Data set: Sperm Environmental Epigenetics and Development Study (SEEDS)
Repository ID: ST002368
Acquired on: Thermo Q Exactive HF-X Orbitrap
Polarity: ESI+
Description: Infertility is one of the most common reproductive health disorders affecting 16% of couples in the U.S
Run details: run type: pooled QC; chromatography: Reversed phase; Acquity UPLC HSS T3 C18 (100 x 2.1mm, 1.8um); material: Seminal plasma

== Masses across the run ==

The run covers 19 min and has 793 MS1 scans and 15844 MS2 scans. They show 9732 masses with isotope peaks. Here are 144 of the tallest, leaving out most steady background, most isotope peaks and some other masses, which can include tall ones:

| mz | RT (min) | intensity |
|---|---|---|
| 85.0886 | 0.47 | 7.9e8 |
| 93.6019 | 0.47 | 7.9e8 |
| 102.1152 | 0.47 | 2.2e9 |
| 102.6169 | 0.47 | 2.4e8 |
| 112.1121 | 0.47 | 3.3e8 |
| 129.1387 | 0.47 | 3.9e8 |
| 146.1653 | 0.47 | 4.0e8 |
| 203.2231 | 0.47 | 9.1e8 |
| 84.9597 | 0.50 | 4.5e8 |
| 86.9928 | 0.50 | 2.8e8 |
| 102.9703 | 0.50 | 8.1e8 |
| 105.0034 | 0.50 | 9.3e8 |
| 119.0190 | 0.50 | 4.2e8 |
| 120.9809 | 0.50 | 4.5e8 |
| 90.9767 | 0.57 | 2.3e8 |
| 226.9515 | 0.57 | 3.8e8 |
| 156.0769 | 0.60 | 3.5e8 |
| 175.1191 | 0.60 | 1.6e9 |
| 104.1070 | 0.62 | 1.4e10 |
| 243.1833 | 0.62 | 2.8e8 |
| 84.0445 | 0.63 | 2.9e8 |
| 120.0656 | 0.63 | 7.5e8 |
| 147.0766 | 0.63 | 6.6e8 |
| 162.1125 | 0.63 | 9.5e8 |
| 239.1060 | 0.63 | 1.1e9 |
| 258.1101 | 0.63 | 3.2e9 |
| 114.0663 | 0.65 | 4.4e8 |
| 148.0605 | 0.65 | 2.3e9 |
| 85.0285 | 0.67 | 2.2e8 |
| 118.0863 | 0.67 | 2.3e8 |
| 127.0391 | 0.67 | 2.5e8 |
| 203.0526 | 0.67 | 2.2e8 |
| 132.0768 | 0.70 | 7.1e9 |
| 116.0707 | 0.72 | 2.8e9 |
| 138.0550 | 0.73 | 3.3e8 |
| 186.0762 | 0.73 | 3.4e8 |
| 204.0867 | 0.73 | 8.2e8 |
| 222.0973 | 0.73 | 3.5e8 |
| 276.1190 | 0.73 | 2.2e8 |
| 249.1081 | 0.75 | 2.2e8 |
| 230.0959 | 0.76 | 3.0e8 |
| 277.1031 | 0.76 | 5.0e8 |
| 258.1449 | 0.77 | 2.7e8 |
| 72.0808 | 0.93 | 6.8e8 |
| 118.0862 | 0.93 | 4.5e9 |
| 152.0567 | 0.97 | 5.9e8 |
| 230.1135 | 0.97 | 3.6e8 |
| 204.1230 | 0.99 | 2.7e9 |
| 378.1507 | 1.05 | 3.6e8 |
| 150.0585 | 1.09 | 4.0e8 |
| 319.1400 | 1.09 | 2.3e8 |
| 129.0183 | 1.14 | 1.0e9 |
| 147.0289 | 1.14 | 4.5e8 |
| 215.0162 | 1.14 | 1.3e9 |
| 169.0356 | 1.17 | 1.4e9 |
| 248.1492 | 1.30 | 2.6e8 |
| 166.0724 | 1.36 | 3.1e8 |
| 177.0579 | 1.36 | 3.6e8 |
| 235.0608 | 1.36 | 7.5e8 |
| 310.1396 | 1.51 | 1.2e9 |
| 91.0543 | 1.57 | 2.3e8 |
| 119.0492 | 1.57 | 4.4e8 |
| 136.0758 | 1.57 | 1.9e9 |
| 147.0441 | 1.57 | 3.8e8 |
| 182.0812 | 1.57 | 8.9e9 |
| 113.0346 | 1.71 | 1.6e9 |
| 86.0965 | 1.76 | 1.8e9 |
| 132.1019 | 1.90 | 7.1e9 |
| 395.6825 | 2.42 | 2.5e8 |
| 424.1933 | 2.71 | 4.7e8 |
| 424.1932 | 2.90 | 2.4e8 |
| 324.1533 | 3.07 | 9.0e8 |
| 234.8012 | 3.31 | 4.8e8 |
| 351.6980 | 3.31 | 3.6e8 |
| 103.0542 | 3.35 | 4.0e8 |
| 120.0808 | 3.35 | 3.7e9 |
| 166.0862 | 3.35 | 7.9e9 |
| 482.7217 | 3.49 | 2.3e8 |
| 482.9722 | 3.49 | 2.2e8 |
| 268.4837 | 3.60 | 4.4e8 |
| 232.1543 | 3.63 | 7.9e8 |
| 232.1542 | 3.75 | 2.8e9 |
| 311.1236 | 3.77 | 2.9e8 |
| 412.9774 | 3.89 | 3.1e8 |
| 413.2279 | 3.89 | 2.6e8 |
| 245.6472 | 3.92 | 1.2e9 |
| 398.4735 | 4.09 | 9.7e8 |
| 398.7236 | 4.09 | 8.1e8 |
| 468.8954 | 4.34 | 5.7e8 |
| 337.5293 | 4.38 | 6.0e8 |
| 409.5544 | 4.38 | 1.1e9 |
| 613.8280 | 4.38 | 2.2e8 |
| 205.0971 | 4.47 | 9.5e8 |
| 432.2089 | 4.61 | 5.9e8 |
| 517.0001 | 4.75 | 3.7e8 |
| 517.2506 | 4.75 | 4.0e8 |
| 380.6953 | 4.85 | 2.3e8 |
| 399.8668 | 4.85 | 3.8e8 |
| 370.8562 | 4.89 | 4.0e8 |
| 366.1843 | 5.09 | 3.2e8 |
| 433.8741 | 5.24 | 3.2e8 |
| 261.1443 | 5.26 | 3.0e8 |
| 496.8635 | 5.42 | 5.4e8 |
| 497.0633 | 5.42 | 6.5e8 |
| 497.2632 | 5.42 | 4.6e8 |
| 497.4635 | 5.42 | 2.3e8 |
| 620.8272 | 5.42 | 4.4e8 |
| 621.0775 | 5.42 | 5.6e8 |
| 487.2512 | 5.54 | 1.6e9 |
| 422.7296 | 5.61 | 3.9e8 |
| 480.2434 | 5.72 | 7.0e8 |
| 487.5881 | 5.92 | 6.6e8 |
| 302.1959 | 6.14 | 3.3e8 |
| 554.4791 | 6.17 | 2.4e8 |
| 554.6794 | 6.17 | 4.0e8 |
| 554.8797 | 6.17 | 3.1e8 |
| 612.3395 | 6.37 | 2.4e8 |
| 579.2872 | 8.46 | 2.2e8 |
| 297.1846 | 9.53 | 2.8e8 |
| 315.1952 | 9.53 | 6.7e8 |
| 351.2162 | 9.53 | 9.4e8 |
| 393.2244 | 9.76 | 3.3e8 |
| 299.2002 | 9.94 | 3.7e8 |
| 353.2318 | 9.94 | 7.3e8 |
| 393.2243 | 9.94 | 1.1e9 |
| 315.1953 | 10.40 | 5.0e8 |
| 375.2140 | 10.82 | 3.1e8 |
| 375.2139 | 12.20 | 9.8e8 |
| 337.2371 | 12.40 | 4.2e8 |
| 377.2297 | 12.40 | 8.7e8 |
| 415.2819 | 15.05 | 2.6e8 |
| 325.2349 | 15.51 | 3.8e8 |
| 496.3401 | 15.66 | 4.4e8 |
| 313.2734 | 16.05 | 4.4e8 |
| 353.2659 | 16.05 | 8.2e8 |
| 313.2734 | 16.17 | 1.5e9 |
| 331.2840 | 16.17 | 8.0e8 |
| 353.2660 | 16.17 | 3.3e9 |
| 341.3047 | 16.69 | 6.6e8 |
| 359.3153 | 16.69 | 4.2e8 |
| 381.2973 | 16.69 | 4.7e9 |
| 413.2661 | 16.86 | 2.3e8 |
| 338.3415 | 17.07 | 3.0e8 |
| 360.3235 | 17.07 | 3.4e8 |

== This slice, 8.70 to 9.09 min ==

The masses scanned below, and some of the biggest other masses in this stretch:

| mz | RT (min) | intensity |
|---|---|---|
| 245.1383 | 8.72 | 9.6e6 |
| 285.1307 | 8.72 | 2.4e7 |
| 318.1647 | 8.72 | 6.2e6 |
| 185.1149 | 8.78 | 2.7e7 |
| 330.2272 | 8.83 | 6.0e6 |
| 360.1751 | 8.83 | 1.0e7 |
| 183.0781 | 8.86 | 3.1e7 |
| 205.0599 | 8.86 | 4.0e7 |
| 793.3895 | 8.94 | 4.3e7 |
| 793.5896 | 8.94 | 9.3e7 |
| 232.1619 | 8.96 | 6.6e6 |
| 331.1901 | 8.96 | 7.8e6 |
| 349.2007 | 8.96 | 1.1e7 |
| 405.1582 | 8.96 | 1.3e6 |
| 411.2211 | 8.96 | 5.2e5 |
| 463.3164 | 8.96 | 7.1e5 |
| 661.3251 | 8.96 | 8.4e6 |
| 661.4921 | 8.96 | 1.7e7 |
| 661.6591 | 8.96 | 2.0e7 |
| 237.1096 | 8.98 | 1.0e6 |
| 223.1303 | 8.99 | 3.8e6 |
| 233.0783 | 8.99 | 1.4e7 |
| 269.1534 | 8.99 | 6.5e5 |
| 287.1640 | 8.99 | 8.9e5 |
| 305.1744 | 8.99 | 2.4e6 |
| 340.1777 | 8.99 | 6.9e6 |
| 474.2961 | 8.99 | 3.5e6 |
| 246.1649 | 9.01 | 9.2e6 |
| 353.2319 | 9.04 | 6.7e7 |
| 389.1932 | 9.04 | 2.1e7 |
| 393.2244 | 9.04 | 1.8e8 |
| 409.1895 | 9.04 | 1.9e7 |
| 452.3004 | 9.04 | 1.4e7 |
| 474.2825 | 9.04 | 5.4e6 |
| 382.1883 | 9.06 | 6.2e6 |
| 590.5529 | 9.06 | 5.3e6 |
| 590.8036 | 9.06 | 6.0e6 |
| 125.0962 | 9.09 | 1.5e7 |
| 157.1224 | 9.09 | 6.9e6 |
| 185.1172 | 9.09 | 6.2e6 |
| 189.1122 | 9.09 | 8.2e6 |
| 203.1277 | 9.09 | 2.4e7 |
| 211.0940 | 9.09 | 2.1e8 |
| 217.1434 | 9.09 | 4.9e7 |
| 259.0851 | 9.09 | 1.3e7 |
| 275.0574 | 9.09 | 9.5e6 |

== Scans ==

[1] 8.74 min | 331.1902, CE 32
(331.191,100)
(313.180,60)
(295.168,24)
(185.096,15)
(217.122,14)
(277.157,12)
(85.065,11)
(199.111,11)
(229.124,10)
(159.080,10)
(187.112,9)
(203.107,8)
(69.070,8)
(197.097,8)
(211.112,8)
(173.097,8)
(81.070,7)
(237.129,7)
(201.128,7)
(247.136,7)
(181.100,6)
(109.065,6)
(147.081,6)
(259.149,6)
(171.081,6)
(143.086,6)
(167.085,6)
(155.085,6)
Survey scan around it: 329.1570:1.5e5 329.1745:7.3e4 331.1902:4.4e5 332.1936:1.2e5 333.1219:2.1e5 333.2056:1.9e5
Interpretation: Composition C20H27O4+; not identified further.
Peak assignments: 69.070 C5H9+; 81.070 C6H9+; 85.065 C5H9O+; 109.065 C7H9O+; 143.086 C11H11+ (C9H16O4 lost); 147.081 C10H11O+ (C10H16O3 lost); 155.085 C12H11+ (C8H16O4 lost); 159.080 C11H11O+ (C9H16O3 lost); 167.085 C13H11+ (C7H16O4 lost); 171.081 C12H11O+ (C8H16O3 lost); 173.097 C12H13O+ (C8H14O3 lost); 185.096 C13H13O+ (C7H14O3 lost); 187.112 C13H15O+ (C7H12O3 lost); 197.097 C14H13O+ (C6H14O3 lost); 201.128 C14H17O+ (C6H10O3 lost); 203.107 C13H15O2+ (C7H12O2 lost); 211.112 C15H15O+ (C5H12O3 lost); 217.122 C14H17O2+ (C6H10O2 lost); 259.149 C20H19+; 295.168 C20H23O2+ (2 H2O lost); 313.180 C20H25O3+ (H2O lost); 331.191 C20H27O4+ (precursor)

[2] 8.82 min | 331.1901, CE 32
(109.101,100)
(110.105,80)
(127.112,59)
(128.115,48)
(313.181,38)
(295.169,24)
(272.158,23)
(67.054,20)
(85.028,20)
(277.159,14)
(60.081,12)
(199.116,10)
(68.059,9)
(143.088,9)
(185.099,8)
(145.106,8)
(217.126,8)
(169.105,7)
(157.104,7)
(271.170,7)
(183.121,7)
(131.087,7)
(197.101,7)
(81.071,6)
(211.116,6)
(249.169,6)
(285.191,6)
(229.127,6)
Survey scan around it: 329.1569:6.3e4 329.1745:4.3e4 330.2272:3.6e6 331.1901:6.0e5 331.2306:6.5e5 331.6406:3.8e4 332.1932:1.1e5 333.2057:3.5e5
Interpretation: Composition C20H27O4+; not identified further.
Peak assignments: 67.054 C5H7+; 85.028 C4H5O2+; 109.101 C8H13+; 127.112 C8H15O+; 271.170 C18H23O2+ (C2H4O2 lost); 277.159 C20H21O+ (3 H2O lost); 295.169 C20H23O2+ (2 H2O lost); 313.181 C20H25O3+ (H2O lost)

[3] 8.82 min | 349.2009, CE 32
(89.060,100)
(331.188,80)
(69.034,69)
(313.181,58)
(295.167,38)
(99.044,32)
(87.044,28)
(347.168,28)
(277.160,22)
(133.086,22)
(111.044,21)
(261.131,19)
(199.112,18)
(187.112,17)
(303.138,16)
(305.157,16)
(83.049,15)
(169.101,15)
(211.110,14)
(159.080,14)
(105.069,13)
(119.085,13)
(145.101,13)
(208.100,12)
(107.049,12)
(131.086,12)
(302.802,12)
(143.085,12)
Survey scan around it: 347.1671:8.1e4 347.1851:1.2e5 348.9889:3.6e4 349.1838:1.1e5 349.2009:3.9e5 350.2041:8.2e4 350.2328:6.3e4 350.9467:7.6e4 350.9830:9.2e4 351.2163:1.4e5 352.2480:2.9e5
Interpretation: C20H29O5+; most likely C20H28O5 as [M+H]+. No structure assigned.
Peak assignments: 69.034 C4H5O+; 83.049 C5H7O+; 87.044 C4H7O2+; 99.044 C5H7O2+; 105.069 C8H9+; 107.049 C7H7O+; 111.044 C6H7O2+; 119.085 C9H11+; 131.086 C10H11+; 143.085 C11H11+; 145.101 C11H13+; 159.080 C11H11O+ (C9H18O4 lost); 169.101 C13H13+ (C7H16O5 lost); 187.112 C13H15O+ (C7H14O4 lost); 199.112 C14H15O+ (C6H14O4 lost); 313.181 C20H25O3+ (2 H2O lost)

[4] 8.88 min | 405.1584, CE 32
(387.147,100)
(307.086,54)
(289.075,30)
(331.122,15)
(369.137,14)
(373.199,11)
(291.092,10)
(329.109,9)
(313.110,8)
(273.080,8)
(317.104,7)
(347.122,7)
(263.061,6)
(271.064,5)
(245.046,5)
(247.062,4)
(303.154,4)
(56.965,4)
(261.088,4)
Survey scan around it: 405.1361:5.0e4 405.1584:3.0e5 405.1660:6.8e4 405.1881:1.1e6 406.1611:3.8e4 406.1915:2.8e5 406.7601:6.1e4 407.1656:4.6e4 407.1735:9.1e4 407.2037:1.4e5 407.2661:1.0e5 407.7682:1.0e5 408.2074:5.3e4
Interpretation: Ranked ion formulas (unconfirmed): C19H22FN4O5+ 0.16. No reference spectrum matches. The spectrum may be mixed.

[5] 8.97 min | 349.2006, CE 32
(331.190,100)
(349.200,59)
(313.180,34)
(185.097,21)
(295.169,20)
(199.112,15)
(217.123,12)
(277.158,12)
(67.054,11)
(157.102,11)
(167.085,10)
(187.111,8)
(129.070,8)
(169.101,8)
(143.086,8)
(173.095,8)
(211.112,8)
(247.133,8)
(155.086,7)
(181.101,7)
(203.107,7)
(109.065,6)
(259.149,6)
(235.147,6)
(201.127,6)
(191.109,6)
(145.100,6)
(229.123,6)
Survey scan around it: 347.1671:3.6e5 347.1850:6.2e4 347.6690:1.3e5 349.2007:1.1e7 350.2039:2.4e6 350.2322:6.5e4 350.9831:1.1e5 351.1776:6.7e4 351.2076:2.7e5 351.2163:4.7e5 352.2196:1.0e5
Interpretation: Composition C20H29O5+; not identified further.
Peak assignments: 67.054 C5H7+; 109.065 C7H9O+; 129.070 C10H9+; 143.086 C11H11+; 145.100 C11H13+; 155.086 C12H11+ (C8H18O5 lost); 157.102 C12H13+ (C8H16O5 lost); 167.085 C13H11+; 169.101 C13H13+ (C7H16O5 lost); 181.101 C14H13+; 185.097 C13H13O+ (C7H16O4 lost); 187.111 C13H15O+ (C7H14O4 lost); 199.112 C14H15O+ (C6H14O4 lost); 201.127 C14H17O+ (C6H12O4 lost); 203.107 C13H15O2+ (C7H14O3 lost); 217.123 C14H17O2+ (C6H12O3 lost); 229.123 C15H17O2+ (C5H12O3 lost); 247.133 C15H19O3+ (C5H10O2 lost); 259.149 C20H19+; 277.158 C20H21O+; 295.169 C20H23O2+ (3 H2O lost); 313.180 C20H25O3+ (2 H2O lost); 331.190 C20H27O4+ (H2O lost); 349.200 C20H29O5+ (precursor)

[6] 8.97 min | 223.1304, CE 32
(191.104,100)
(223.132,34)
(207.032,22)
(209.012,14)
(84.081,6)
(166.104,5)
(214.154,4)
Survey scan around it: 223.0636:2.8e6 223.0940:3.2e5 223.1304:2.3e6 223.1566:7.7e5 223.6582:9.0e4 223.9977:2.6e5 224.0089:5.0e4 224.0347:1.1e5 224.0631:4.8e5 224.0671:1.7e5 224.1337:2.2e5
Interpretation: C11H20NaO3+; most likely C11H20O3 as [M+Na]+. No structure assigned. The spectrum may be mixed.
Peak assignments: 191.104 C10H16NaO2+ (CH4O lost); 223.132 C11H20NaO3+ (precursor)

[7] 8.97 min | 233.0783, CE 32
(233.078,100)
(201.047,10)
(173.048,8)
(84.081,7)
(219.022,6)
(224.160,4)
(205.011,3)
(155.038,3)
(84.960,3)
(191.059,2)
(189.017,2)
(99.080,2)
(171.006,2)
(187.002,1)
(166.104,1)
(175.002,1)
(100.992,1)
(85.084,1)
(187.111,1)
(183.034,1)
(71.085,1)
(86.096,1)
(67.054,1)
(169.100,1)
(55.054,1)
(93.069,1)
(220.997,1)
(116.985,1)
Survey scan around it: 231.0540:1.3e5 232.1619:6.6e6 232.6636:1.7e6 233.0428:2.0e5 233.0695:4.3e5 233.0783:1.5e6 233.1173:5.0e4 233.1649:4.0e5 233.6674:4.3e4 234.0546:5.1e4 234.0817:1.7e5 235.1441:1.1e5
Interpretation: Low-mass fragments fit 86.096 C5H12N+, 84.081 C5H10N+, 71.085 C5H11+, 67.054 C5H7+, 55.054 C4H7+. Often a marker: 84.081 (lysine or pipecolate immonium); isomers are possible. No confident formula. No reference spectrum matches. The spectrum may be mixed.

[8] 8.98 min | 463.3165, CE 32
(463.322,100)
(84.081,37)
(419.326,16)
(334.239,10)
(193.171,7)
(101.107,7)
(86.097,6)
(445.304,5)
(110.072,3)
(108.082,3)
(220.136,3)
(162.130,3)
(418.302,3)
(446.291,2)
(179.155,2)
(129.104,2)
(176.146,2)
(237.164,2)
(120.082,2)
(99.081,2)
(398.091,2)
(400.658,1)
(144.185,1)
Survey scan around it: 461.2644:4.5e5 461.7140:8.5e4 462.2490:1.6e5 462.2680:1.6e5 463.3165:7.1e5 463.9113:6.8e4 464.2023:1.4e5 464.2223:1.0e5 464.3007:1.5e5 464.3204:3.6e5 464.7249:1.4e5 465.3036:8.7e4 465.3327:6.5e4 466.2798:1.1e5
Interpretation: Neutral losses: CO2 to 419.326. Ranked ion formulas (unconfirmed): C26H43N2O5+ 0.95. If right, neutral C26H42N2O5, [M+H]+. Under C26H43N2O5+: fragments: 446.291 C26H40NO5+, 419.326 C25H43N2O3+, 334.239 C20H32NO3+, 237.164 C18H21+, 179.155 C11H19N2+, 108.082 C7H10N+, 101.107 C5H13N2+, 99.081 C6H11O+, 86.097 C5H12N+, 84.081 C5H10N+. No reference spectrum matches.

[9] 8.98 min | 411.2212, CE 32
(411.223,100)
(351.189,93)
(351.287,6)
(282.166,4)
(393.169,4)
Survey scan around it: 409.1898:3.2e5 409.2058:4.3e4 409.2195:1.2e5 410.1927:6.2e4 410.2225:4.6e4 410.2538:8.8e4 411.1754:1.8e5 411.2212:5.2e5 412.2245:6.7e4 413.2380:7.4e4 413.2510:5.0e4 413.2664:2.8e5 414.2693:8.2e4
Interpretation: Best ion formula, uncertain: C21H32NO7+. The selected precursor is its M+1 isotope peak.

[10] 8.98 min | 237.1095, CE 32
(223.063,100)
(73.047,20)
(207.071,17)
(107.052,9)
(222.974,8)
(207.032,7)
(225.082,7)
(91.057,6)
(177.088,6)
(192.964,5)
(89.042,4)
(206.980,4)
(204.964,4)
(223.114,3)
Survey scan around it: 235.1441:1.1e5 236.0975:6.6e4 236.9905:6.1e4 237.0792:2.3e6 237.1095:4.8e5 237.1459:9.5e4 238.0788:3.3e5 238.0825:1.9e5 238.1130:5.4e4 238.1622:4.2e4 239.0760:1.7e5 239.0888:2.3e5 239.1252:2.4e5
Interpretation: Reads as siloxane background ion. The spectrum may be mixed.

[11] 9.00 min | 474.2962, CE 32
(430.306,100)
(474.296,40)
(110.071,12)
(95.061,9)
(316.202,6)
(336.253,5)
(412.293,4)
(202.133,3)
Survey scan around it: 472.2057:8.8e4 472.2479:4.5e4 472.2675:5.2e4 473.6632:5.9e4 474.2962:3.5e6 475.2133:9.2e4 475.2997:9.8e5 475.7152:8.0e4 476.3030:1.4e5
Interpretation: Composition C26H40N3O5+; not identified further.
Peak assignments: 95.061 C5H7N2+; 110.071 C5H8N3+; 316.202 C18H26N3O2+ (C8H14O3 lost); 336.253 C20H34NO3+ (C6H6N2O2 lost); 430.306 C25H40N3O3+ (CO2 lost); 474.296 C26H40N3O5+ (precursor)

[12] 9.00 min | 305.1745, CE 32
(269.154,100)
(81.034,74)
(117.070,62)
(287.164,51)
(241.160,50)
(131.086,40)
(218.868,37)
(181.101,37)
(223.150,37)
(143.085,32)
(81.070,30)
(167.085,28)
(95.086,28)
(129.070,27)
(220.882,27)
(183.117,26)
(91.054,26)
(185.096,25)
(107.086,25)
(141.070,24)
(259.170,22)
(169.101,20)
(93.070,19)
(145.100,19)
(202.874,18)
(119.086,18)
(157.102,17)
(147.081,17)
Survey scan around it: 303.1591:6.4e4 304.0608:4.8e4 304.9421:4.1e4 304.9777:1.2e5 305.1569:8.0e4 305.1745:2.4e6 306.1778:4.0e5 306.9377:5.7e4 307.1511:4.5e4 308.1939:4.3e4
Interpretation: Composition C18H25O4+; not identified further.
Peak assignments: 81.034 C5H5O+; 81.070 C6H9+; 91.054 C7H7+; 93.070 C7H9+; 95.086 C7H11+; 107.086 C8H11+ (C10H14O4 lost); 117.070 C9H9+ (C9H16O4 lost); 119.086 C9H11+ (C9H14O4 lost); 129.070 C10H9+ (C8H16O4 lost); 131.086 C10H11+ (C8H14O4 lost); 141.070 C11H9+ (C7H16O4 lost); 143.085 C11H11+ (C7H14O4 lost); 145.100 C11H13+ (C7H12O4 lost); 147.081 C10H11O+ (C8H14O3 lost); 157.102 C12H13+ (C6H12O4 lost); 167.085 C13H11+; 169.101 C13H13+ (C5H12O4 lost); 183.117 C14H15+ (C4H10O4 lost); 185.096 C13H13O+ (C5H12O3 lost); 259.170 C17H23O2+ (CH2O2 lost); 269.154 C18H21O2+ (2 H2O lost); 287.164 C18H23O3+ (H2O lost)

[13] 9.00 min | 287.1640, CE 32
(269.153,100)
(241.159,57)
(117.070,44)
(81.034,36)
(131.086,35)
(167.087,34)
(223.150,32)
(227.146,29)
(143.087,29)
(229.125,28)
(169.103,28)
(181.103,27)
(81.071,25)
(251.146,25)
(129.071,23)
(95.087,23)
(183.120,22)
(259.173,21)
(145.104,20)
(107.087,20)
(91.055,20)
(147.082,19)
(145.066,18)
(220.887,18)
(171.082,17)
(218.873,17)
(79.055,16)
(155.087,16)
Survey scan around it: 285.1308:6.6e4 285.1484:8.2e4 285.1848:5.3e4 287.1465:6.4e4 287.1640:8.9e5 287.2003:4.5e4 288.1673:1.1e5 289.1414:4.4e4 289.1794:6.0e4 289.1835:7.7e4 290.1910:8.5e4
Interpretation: Appears at about the same time as scan 12, and together they fit one molecule, C18H24O4, as [M+H]+ there and [M+H-H2O]+ here. From this scan alone: Neutral losses: H2O to 269.153, CH2O2 to 241.159. Ranked ion formulas (unconfirmed): C18H23O3+ 0.90. Under C18H23O3+: assigned ions: 269.153 C18H21O2+, 241.159 C17H21O+, 145.066 C10H9O+, 131.086 C10H11+, 117.070 C9H9+, 81.034 C5H5O+, 79.055 C6H7+. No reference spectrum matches.

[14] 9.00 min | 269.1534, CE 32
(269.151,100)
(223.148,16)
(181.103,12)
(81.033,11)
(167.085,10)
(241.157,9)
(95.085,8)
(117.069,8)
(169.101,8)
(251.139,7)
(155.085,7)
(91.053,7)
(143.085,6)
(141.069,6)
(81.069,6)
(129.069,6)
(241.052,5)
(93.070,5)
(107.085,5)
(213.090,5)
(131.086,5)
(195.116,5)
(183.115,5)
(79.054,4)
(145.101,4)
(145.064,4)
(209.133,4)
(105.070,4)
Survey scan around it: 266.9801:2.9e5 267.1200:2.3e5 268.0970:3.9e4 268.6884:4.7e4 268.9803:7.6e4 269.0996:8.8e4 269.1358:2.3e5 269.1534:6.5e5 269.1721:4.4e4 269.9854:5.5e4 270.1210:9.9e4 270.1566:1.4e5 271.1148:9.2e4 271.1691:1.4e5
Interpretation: Appears at about the same time as scan 12, and the two masses fit one molecule, C18H24O4, as [M+H]+ there and [M+H-2H2O]+ here. Without that clue: Neutral losses: CH2O2 to 223.148, C2H4O2 to 209.133. Low-mass fragments fit 169.101 C13H13+, 155.085 C12H11+, 145.101 C11H13+, 131.086 C10H11+, 105.070 C8H9+, 95.085 C7H11+, 93.070 C7H9+, 81.069 C6H9+, 81.033 C5H5O+, 79.054 C6H7+. No confident formula. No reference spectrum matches.

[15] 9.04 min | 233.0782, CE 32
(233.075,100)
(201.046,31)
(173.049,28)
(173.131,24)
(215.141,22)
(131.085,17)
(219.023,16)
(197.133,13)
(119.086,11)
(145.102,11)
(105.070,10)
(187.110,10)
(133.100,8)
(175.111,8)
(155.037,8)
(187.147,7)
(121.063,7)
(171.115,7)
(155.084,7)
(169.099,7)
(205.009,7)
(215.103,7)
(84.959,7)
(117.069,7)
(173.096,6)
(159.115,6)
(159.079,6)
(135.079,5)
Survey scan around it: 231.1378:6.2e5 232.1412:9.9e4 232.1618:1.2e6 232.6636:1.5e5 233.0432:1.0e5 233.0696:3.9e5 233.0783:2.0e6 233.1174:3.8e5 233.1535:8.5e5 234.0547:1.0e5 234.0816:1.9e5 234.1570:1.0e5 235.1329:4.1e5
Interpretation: Neutral losses: C2H2O3 to 159.079. Low-mass fragments fit 131.085 C10H11+, 119.086 C9H11+, 105.070 C8H9+. No confident formula. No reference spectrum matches.

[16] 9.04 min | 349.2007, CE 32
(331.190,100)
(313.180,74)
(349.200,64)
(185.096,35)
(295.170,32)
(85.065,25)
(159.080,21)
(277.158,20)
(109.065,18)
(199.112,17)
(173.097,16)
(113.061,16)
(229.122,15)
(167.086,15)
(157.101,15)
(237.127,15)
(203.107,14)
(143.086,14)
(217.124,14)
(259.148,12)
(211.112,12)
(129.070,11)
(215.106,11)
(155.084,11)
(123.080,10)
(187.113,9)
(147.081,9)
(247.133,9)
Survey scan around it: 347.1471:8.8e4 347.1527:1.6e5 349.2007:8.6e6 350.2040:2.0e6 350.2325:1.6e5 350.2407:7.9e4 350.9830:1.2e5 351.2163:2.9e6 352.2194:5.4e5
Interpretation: Composition C20H29O5+; not identified further.
Peak assignments: 85.065 C5H9O+; 109.065 C7H9O+; 113.061 C6H9O2+; 123.080 C8H11O+; 129.070 C10H9+; 143.086 C11H11+; 147.081 C10H11O+; 157.101 C12H13+ (C8H16O5 lost); 159.080 C11H11O+ (C9H18O4 lost); 167.086 C13H11+; 173.097 C12H13O+ (C8H16O4 lost); 185.096 C13H13O+ (C7H16O4 lost); 199.112 C14H15O+ (C6H14O4 lost); 203.107 C13H15O2+ (C7H14O3 lost); 229.122 C15H17O2+ (C5H12O3 lost); 247.133 C15H19O3+ (C5H10O2 lost); 259.148 C20H19+; 277.158 C20H21O+; 295.170 C20H23O2+ (3 H2O lost); 313.180 C20H25O3+ (2 H2O lost); 331.190 C20H27O4+ (H2O lost); 349.200 C20H29O5+ (precursor)

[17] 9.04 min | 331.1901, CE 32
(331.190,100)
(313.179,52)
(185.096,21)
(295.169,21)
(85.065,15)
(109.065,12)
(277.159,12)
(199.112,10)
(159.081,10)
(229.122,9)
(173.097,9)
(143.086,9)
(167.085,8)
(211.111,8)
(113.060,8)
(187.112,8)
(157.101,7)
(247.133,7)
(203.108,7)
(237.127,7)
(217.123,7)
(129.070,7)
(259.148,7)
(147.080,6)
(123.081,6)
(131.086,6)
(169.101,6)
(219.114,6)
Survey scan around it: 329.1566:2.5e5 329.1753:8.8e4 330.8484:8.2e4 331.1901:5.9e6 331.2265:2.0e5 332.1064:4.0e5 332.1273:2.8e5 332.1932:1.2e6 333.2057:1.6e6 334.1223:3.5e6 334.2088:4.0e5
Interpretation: Composition C20H27O4+; not identified further.
Peak assignments: 85.065 C5H9O+; 109.065 C7H9O+; 113.060 C6H9O2+; 123.081 C8H11O+; 129.070 C10H9+; 131.086 C10H11+; 143.086 C11H11+ (C9H16O4 lost); 147.080 C10H11O+ (C10H16O3 lost); 157.101 C12H13+ (C8H14O4 lost); 159.081 C11H11O+ (C9H16O3 lost); 167.085 C13H11+ (C7H16O4 lost); 169.101 C13H13+ (C7H14O4 lost); 185.096 C13H13O+ (C7H14O3 lost); 187.112 C13H15O+ (C7H12O3 lost); 199.112 C14H15O+ (C6H12O3 lost); 203.108 C13H15O2+ (C7H12O2 lost); 211.111 C15H15O+ (C5H12O3 lost); 217.123 C14H17O2+ (C6H10O2 lost); 229.122 C15H17O2+ (C5H10O2 lost); 237.127 C17H17O+; 247.133 C15H19O3+ (C5H8O lost); 259.148 C20H19+; 277.159 C20H21O+ (3 H2O lost); 295.169 C20H23O2+ (2 H2O lost); 313.179 C20H25O3+ (H2O lost); 331.190 C20H27O4+ (precursor)

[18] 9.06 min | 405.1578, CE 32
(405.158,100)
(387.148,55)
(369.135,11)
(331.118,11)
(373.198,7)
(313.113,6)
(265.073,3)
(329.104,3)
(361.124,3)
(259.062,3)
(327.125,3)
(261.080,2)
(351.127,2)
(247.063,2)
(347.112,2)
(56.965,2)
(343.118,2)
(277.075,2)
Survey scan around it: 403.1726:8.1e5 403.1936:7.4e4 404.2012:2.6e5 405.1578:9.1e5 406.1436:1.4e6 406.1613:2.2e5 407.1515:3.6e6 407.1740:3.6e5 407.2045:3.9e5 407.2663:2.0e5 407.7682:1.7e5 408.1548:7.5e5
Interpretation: Neutral losses: H2O to 387.148. No confident formula. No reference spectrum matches.

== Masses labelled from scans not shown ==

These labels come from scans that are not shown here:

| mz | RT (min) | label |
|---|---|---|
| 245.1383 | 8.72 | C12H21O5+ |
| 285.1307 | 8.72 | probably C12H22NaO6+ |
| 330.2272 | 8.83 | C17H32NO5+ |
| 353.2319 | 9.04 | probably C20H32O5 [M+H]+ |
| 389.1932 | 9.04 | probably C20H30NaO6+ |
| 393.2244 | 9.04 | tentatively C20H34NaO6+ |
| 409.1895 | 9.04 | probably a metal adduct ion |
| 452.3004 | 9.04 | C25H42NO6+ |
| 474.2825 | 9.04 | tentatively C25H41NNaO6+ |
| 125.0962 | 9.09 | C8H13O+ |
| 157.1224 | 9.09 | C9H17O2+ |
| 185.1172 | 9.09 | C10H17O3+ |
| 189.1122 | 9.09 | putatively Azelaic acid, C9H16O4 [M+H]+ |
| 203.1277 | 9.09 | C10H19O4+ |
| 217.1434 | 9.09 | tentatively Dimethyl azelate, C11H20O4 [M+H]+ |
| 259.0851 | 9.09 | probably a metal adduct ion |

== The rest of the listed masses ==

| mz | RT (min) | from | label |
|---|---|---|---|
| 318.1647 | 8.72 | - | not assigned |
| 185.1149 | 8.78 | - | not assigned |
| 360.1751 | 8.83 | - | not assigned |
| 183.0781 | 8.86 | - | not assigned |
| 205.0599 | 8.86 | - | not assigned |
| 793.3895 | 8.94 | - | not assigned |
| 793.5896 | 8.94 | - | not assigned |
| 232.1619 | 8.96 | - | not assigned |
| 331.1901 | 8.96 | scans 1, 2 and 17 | C20H27O4+ |
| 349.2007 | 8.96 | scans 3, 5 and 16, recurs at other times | probably C20H28O5 [M+H]+ (perhaps background, or a peak's tail) |
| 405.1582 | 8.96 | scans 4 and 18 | not assigned |
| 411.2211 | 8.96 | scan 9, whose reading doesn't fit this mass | not assigned |
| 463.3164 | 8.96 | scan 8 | not assigned |
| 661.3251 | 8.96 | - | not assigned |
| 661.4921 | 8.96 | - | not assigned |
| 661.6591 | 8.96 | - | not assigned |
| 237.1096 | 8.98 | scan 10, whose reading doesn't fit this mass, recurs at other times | not assigned (perhaps background, or a peak's tail) |
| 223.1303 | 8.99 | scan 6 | probably C11H20O3 [M+Na]+ (the spectrum may be mixed) |
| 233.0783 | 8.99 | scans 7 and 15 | not assigned |
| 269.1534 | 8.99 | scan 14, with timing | probably [M+H-2H2O]+ of the molecule that gives 305.1744 (C18H24O4) |
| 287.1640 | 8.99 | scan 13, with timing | probably [M+H-H2O]+ of the molecule that gives 305.1744 (C18H24O4) |
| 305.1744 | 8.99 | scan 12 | C18H25O4+, which with 287.1640 and 269.1534 fits [M+H]+ of C18H24O4 |
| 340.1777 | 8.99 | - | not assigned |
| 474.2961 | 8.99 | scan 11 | C26H40N3O5+ |
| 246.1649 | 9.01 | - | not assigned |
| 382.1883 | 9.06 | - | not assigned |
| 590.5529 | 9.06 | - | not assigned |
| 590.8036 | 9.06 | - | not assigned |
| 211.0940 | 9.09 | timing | probably [M+Na]+ of the molecule that gives 189.1122 (putatively Azelaic acid) |
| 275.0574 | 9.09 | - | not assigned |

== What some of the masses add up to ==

- At 8.99 min, 3 masses probably come from one molecule, C18H24O4: 305.1744 [M+H]+, 287.1640 [M+H-H2O]+ and 269.1534 [M+H-2H2O]+.
- At 9.09 min, 2 masses probably come from one molecule, putatively Azelaic acid (C9H16O4): 189.1122 [M+H]+ and 211.0940 [M+Na]+.